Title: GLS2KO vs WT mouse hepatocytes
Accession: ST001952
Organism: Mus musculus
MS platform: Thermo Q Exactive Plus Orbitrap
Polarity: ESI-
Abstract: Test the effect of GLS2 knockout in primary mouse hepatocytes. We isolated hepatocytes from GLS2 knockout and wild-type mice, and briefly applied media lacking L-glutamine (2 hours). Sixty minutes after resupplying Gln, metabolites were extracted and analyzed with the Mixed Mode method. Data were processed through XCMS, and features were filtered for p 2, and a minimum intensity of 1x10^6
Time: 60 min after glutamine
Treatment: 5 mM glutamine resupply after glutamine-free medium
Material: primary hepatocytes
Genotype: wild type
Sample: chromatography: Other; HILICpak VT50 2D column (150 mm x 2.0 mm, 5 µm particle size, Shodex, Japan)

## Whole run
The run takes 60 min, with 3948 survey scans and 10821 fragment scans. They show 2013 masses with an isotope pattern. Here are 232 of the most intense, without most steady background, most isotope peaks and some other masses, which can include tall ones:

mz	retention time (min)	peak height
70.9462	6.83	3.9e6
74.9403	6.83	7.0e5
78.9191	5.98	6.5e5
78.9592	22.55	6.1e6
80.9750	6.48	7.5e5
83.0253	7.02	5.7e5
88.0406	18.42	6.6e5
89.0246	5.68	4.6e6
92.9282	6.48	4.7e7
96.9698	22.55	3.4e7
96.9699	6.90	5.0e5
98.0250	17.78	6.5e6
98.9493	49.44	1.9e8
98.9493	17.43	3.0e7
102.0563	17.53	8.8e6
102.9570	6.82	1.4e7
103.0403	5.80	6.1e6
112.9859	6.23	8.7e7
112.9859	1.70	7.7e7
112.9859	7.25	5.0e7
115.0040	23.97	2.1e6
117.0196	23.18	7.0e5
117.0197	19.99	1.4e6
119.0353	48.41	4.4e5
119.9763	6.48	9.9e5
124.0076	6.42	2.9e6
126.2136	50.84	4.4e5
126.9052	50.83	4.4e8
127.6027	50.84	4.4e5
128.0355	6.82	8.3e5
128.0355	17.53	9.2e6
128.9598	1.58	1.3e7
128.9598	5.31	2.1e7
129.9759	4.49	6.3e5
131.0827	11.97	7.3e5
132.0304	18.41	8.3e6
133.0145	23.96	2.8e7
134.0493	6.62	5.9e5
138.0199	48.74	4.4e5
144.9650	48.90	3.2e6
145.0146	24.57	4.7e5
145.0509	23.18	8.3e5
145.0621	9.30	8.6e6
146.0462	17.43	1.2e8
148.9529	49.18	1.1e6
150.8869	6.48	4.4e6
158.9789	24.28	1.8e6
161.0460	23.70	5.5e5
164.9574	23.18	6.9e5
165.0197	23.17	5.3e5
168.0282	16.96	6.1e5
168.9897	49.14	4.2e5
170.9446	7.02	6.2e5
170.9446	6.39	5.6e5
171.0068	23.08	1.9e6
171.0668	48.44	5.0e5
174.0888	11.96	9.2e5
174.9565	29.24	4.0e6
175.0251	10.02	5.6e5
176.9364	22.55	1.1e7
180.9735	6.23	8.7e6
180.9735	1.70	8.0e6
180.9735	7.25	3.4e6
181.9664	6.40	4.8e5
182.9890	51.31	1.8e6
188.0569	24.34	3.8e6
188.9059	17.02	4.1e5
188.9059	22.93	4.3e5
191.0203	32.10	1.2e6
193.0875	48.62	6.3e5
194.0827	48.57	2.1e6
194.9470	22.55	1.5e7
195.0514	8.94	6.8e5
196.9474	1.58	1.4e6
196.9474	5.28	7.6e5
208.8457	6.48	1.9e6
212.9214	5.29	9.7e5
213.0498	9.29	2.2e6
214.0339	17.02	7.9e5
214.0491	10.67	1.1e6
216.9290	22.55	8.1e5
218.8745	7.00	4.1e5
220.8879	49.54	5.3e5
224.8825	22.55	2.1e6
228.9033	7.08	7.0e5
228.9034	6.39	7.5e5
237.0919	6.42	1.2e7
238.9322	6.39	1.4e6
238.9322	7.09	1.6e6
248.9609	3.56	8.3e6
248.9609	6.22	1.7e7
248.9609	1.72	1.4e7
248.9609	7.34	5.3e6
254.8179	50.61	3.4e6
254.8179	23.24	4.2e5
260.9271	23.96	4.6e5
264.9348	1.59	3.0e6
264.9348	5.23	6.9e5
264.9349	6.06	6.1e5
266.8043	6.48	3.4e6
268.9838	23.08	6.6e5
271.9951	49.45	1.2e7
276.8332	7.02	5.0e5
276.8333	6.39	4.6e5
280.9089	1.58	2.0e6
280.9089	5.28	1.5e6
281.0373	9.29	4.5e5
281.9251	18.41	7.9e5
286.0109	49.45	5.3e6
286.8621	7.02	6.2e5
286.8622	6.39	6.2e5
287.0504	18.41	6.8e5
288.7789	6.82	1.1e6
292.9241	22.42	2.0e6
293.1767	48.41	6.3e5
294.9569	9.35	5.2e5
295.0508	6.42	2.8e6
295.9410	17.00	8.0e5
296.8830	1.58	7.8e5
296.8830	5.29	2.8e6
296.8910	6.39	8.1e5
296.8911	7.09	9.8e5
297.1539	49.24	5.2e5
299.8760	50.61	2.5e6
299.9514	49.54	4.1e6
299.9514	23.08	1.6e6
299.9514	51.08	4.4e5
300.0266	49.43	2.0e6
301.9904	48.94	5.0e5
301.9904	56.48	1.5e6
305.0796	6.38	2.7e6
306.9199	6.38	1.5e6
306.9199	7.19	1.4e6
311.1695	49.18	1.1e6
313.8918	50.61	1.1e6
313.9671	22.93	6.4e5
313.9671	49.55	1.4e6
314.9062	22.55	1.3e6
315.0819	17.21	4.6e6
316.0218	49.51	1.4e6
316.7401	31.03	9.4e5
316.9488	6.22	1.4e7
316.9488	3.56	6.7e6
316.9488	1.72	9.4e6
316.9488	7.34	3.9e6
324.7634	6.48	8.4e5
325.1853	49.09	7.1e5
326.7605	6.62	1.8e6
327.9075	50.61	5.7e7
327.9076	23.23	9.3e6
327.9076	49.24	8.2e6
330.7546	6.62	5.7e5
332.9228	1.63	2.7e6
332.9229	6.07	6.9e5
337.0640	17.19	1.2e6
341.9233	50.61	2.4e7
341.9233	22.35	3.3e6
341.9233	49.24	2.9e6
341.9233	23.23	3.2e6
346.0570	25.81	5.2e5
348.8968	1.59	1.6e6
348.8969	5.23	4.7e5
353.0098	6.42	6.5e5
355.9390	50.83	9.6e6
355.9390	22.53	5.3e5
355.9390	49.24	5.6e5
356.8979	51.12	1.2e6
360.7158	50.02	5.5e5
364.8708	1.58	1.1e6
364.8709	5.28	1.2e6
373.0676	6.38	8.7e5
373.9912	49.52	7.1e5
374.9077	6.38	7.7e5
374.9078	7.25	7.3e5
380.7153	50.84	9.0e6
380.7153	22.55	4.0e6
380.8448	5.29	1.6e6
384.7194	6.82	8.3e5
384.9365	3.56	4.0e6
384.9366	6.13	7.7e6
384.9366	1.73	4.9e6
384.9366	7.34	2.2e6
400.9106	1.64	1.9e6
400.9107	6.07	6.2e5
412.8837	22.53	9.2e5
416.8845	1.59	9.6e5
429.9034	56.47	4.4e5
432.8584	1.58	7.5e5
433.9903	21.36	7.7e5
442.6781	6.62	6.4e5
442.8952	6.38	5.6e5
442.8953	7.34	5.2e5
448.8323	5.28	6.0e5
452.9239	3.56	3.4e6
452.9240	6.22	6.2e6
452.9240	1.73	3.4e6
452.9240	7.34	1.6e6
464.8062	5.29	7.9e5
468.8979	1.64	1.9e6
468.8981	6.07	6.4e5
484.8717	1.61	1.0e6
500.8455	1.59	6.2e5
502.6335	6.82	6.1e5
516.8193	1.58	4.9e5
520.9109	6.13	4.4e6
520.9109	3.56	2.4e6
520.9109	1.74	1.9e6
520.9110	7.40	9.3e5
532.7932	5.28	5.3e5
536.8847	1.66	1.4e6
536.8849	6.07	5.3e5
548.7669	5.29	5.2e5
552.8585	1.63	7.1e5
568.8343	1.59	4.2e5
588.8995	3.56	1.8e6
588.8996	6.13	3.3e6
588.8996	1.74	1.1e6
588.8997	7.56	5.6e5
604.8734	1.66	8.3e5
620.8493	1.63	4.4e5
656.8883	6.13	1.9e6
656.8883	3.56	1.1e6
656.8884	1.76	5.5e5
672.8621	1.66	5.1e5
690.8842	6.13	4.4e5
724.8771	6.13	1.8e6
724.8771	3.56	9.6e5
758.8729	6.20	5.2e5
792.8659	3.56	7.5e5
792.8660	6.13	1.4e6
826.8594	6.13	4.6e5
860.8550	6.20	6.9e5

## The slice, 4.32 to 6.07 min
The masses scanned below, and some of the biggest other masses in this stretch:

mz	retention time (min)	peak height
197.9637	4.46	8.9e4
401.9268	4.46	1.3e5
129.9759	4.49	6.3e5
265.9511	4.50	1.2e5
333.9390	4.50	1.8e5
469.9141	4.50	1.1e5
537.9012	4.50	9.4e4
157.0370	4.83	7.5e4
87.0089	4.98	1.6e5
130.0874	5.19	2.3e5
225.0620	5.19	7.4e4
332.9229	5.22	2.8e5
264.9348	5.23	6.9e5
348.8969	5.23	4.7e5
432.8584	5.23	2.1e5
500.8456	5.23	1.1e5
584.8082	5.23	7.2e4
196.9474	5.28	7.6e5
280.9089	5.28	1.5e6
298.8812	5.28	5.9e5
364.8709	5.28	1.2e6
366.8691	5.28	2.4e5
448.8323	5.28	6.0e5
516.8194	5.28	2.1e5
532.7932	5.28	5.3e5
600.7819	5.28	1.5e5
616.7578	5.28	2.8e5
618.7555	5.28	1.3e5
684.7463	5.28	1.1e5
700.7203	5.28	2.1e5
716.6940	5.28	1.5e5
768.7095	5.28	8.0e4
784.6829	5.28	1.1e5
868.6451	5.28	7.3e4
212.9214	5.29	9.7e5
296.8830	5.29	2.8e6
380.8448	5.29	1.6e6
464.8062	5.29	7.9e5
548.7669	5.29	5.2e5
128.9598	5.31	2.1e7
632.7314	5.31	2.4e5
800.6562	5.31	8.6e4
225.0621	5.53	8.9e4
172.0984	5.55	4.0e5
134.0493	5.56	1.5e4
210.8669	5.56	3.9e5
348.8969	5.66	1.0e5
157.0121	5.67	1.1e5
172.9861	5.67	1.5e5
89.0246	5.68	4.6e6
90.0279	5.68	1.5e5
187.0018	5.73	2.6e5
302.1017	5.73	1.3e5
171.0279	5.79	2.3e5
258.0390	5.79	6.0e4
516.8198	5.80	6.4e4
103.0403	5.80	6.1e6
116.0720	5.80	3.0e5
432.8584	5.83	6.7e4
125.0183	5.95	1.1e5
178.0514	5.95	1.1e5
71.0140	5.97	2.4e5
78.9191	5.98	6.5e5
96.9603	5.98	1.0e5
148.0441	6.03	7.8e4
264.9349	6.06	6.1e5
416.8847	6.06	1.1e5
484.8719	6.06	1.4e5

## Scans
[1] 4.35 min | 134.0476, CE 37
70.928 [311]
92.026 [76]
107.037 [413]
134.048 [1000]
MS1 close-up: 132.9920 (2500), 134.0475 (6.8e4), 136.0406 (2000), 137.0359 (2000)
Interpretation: Ion formula C5H4N5-; adduct and structure open.
Fragment ions:
  m/z 134.048 C5H4N5- (precursor)
  m/z 107.037 C4H3N4- (loss of HCN)
  m/z 92.026 C4H2N3- (loss of CH2N2)

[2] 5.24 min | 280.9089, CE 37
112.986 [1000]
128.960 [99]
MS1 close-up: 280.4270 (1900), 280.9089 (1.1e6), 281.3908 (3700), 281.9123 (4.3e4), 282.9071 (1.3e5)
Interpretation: Likely salt cluster ion: C4H4O8NaK2-.

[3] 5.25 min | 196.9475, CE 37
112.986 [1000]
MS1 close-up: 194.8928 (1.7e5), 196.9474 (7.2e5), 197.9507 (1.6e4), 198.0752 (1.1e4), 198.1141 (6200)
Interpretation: Reads as inorganic or metal-containing ion.

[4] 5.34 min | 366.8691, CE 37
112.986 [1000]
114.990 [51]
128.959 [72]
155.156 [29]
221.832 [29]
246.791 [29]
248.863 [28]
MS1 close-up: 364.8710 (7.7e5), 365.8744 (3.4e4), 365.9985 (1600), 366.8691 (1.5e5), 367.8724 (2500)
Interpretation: Reads as inorganic or metal-containing ion.

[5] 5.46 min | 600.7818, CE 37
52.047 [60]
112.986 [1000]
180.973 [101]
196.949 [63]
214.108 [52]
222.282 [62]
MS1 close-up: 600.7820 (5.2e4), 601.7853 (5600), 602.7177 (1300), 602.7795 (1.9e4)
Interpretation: Reads as inorganic or metal-containing ion.

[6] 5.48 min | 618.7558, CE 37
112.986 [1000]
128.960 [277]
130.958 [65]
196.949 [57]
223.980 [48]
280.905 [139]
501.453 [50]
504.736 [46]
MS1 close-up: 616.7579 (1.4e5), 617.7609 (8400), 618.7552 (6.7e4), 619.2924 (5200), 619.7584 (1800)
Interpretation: Reads as inorganic or metal-containing ion.

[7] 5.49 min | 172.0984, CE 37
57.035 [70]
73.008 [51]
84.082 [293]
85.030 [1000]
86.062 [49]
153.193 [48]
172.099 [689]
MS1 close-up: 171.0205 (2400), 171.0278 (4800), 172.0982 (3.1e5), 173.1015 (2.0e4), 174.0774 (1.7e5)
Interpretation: Likely formula C8H15NO3 ([M-H]-, ion C8H14NO3-).
Ranked candidates for C8H15NO3 [M-H]-:
  0.33 CC(C)(C(=O)O)N1CCOCC1
  0.67 something else
Fragment ions:
  m/z 172.099 C8H14NO3- (precursor)
  m/z 86.062 C4H8NO- (loss of C4H6O2)
  m/z 85.030 C4H5O2- (loss of C4H9NO)
  m/z 84.082 C5H10N- (loss of C3H4O3)
  m/z 57.035 C3H5O-

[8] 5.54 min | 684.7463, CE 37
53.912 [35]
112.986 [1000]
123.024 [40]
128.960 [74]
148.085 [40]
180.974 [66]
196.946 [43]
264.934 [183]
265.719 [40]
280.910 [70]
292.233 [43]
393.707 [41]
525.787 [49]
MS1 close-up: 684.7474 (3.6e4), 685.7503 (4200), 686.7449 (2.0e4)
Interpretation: Reads as inorganic or metal-containing ion.

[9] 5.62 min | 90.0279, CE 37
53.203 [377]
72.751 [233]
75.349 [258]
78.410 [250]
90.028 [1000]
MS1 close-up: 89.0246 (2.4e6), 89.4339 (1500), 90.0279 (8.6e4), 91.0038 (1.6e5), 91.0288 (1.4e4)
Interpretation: Tentative composition C3H5O3-. What was isolated is the M+1 isotope of that ion.

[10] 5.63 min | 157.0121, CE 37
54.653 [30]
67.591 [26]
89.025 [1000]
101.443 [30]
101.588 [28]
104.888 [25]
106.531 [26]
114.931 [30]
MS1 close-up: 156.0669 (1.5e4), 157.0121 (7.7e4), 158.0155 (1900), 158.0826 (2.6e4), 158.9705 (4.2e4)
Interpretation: Tentative composition C4H6NaO5-. This ion alone may not settle the call.
Fragment ions:
  m/z 89.025 C3H5O3- (loss of CHNaO2)

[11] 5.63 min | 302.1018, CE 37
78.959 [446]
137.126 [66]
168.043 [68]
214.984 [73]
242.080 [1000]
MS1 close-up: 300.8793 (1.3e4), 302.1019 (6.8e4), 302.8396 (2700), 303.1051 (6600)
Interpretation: Ion formula C9H21NO8P-; adduct and structure open. Likely class: Organic phosphoric acids and derivatives.
Ranked candidates:
  0.28 Glycero-3-phosphocholine, C[N+](C)(C)CCOP(=O)([O-])OCC(O)CO as [M+HCOO]-
  0.09 CN(C)CCOP(=O)(O)OCC(O)CO as [M+CH3COO]-
  0.05 beta-glycerylphosphocholine, C[N+](C)(C)CCOP(=O)([O-])OC(CO)CO as [M+HCOO]-
  0.58 something else
Fragment ions:
  m/z 242.080 C7H17NO6P- (loss of C2H4O2)
  m/z 168.043 C4H11NO4P-
  m/z 78.959 O3P-

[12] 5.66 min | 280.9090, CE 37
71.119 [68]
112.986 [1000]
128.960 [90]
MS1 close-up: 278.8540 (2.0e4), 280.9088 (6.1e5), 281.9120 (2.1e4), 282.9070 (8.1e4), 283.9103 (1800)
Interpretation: Likely salt cluster ion: C4H4O8NaK2-.

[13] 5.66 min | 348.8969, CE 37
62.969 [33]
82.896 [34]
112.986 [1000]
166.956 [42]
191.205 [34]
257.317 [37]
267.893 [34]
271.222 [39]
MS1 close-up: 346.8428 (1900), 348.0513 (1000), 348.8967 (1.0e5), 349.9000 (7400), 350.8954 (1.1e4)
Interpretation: Reads as inorganic or metal-containing ion.

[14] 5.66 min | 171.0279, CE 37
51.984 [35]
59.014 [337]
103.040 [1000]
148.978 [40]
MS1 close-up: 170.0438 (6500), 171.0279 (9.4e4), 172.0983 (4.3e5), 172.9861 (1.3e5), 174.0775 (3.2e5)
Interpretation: Likely formula C4H8O3 ([M-H+HCOONa]-, ion C5H8NaO5-). This ion alone may not settle the call.
Fragment ions:
  m/z 103.040 C4H7O3- (loss of CHNaO2)
  m/z 59.014 C2H3O2-

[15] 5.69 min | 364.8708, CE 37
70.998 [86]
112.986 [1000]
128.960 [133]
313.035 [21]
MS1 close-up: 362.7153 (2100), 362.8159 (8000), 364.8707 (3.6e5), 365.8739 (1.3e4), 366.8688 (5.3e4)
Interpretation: Reads as inorganic or metal-containing ion.

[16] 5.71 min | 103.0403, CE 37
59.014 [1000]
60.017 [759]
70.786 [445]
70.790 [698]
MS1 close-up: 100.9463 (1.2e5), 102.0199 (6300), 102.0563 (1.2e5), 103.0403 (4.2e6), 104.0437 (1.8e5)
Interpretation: Appears at about the same time as scan 14, and the two masses fit one molecule, C4H8O3, as [M-H+HCOONa]- there and [M-H]- here. So this ion is probably C4H7O3-.

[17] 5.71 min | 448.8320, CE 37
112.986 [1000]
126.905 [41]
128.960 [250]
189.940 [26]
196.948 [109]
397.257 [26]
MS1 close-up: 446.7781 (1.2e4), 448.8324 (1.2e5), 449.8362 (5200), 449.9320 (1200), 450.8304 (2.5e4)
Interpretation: Reads as inorganic or metal-containing ion.

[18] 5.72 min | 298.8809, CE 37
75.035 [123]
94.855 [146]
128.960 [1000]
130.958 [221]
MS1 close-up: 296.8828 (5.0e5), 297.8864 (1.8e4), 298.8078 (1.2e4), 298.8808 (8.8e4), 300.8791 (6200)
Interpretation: Reads as inorganic or metal-containing ion.

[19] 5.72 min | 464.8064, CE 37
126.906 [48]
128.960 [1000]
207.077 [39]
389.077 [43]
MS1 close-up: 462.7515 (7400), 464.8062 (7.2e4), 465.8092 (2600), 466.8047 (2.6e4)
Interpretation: Reads as inorganic or metal-containing ion.

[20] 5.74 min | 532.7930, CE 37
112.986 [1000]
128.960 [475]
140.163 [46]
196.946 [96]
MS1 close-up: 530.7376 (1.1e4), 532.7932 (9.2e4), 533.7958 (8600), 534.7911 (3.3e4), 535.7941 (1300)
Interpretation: Reads as inorganic or metal-containing ion.

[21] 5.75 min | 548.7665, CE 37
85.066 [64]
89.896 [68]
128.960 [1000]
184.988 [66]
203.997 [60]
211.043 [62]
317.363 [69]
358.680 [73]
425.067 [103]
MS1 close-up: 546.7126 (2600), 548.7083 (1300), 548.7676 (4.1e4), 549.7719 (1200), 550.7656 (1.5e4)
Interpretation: Reads as inorganic or metal-containing ion. This scan alone may not settle the call.

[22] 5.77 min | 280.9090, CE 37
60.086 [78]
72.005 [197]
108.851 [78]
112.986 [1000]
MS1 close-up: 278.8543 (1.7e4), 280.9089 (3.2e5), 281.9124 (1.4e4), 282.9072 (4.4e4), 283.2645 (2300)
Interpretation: Reads as inorganic or metal-containing ion.

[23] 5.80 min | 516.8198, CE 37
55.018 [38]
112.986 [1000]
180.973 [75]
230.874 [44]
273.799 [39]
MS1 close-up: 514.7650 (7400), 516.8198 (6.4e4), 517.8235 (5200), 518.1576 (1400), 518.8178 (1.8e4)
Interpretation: Reads as inorganic or metal-containing ion.

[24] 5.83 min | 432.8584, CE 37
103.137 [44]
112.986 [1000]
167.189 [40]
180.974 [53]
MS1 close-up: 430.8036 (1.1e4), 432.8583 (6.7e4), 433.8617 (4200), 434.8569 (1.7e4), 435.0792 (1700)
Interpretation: Reads as inorganic or metal-containing ion.

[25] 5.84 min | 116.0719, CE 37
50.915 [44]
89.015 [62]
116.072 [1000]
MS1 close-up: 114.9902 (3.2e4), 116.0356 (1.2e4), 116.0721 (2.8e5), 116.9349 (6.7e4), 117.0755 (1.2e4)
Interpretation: Tentative composition C5H10NO2-. This scan alone may not settle the call.

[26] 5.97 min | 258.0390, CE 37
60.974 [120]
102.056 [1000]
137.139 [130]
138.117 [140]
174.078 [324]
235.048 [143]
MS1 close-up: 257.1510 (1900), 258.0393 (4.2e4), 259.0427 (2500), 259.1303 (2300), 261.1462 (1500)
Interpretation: [M-H]- of C6H14NO8P; best candidate, uncertain: Glucosamine-1P, NC1C(OP(=O)(O)O)OC(CO)C(O)C1O.
Ranked candidates for C6H14NO8P [M-H]-:
  0.53 Glucosamine-1P, NC1C(OP(=O)(O)O)OC(CO)C(O)C1O
  0.47 something else
Fragment ions:
  m/z 102.056 C4H8NO2-

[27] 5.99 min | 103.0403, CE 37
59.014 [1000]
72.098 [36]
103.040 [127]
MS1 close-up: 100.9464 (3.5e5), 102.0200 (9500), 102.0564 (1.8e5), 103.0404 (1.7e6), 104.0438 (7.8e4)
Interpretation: This mass peaks at the same time as that of scan 14, and the two masses fit one molecule, C4H8O3, as [M-H+HCOONa]- there and [M-H]- here. The ion is then C4H7O3-.
Fragment ions:
  m/z 103.040 C4H7O3- (precursor)
  m/z 59.014 C2H3O2- (loss of C2H4O)

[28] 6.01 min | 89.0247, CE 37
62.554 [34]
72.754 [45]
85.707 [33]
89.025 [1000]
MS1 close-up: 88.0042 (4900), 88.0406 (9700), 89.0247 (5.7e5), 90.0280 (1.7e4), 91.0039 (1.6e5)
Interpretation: Tentative composition C3H5O3-. This ion alone may not settle the call.

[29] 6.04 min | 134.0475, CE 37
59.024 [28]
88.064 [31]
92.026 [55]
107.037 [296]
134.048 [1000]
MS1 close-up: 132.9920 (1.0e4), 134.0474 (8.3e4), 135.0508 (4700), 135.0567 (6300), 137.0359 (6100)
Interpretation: Likely formula C5H5N5 ([M-H]-, ion C5H4N5-).
Ranked candidates for C5H5N5 [M-H]-:
  0.15 Adenine, Nc1nc[nH]c2ncnc1-2
  0.08 1H-Pyrazolo[3,4-d]pyrimidin-4-amine, Nc1ncnc2[nH]ncc12
  0.77 something else
Fragment ions:
  m/z 134.048 C5H4N5- (precursor)
  m/z 107.037 C4H3N4- (loss of HCN)
  m/z 92.026 C4H2N3- (loss of CH2N2)

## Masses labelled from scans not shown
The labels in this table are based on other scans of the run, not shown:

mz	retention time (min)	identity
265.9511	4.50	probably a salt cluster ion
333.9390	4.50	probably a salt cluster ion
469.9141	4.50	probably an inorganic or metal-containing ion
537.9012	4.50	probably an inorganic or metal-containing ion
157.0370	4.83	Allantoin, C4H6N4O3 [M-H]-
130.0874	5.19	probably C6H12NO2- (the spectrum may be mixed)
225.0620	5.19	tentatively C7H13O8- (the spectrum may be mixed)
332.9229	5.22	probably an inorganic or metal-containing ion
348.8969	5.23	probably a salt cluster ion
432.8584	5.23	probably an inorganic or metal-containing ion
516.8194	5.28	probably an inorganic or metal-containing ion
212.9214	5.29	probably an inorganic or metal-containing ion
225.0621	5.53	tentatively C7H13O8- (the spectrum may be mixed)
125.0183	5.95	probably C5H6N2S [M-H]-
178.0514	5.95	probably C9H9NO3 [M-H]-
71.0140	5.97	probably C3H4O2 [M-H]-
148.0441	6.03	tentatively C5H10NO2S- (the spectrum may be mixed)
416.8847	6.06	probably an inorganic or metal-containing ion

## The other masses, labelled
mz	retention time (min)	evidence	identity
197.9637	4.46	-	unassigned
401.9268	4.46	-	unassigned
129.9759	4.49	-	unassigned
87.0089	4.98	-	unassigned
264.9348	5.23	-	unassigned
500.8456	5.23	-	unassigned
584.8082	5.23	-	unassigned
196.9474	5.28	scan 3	probably an inorganic or metal-containing ion
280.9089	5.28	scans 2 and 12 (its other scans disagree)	probably a salt cluster ion
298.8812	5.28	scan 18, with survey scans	probably an isotope peak of 296.8830
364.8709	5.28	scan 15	probably an inorganic or metal-containing ion
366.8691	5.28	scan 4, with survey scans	probably an isotope peak of 364.8709
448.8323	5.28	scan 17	probably an inorganic or metal-containing ion
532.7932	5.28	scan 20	probably an inorganic or metal-containing ion
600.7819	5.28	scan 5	probably an inorganic or metal-containing ion
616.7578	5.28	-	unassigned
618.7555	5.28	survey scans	probably an isotope peak of 616.7578
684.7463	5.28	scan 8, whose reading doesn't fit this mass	unassigned
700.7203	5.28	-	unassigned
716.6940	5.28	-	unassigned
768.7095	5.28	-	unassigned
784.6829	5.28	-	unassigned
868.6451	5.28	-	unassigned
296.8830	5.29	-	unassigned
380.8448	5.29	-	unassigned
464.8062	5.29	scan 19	probably an inorganic or metal-containing ion
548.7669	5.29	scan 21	probably an inorganic or metal-containing ion
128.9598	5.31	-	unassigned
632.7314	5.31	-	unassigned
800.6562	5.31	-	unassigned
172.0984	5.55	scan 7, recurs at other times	probably C8H15NO3 [M-H]- (perhaps background, or a peak's tail)
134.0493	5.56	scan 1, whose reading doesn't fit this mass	unassigned
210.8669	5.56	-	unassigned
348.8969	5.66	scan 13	probably an inorganic or metal-containing ion
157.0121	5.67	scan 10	tentatively C4H6NaO5-
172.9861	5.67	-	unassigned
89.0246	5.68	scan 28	tentatively C3H5O3-
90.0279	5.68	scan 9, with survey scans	probably an isotope peak of 89.0246
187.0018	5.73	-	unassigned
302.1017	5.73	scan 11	C9H21NO8P-
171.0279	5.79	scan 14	probably C4H8O3 [M-H+HCOONa]-
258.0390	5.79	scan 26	tentatively Glucosamine-1P, C6H14NO8P [M-H]-
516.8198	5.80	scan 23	probably an inorganic or metal-containing ion
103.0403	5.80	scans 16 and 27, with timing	probably [M-H]- of the molecule that gives 171.0279 (C4H8O3)
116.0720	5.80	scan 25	tentatively C5H10NO2-
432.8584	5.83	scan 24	probably an inorganic or metal-containing ion
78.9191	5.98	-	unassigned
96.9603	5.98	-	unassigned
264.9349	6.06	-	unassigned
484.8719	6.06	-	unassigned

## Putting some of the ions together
- At 5.79 min, 2 masses probably come from one molecule, C4H8O3: 171.0279 [M-H+HCOONa]- and 103.0403 [M-H]-.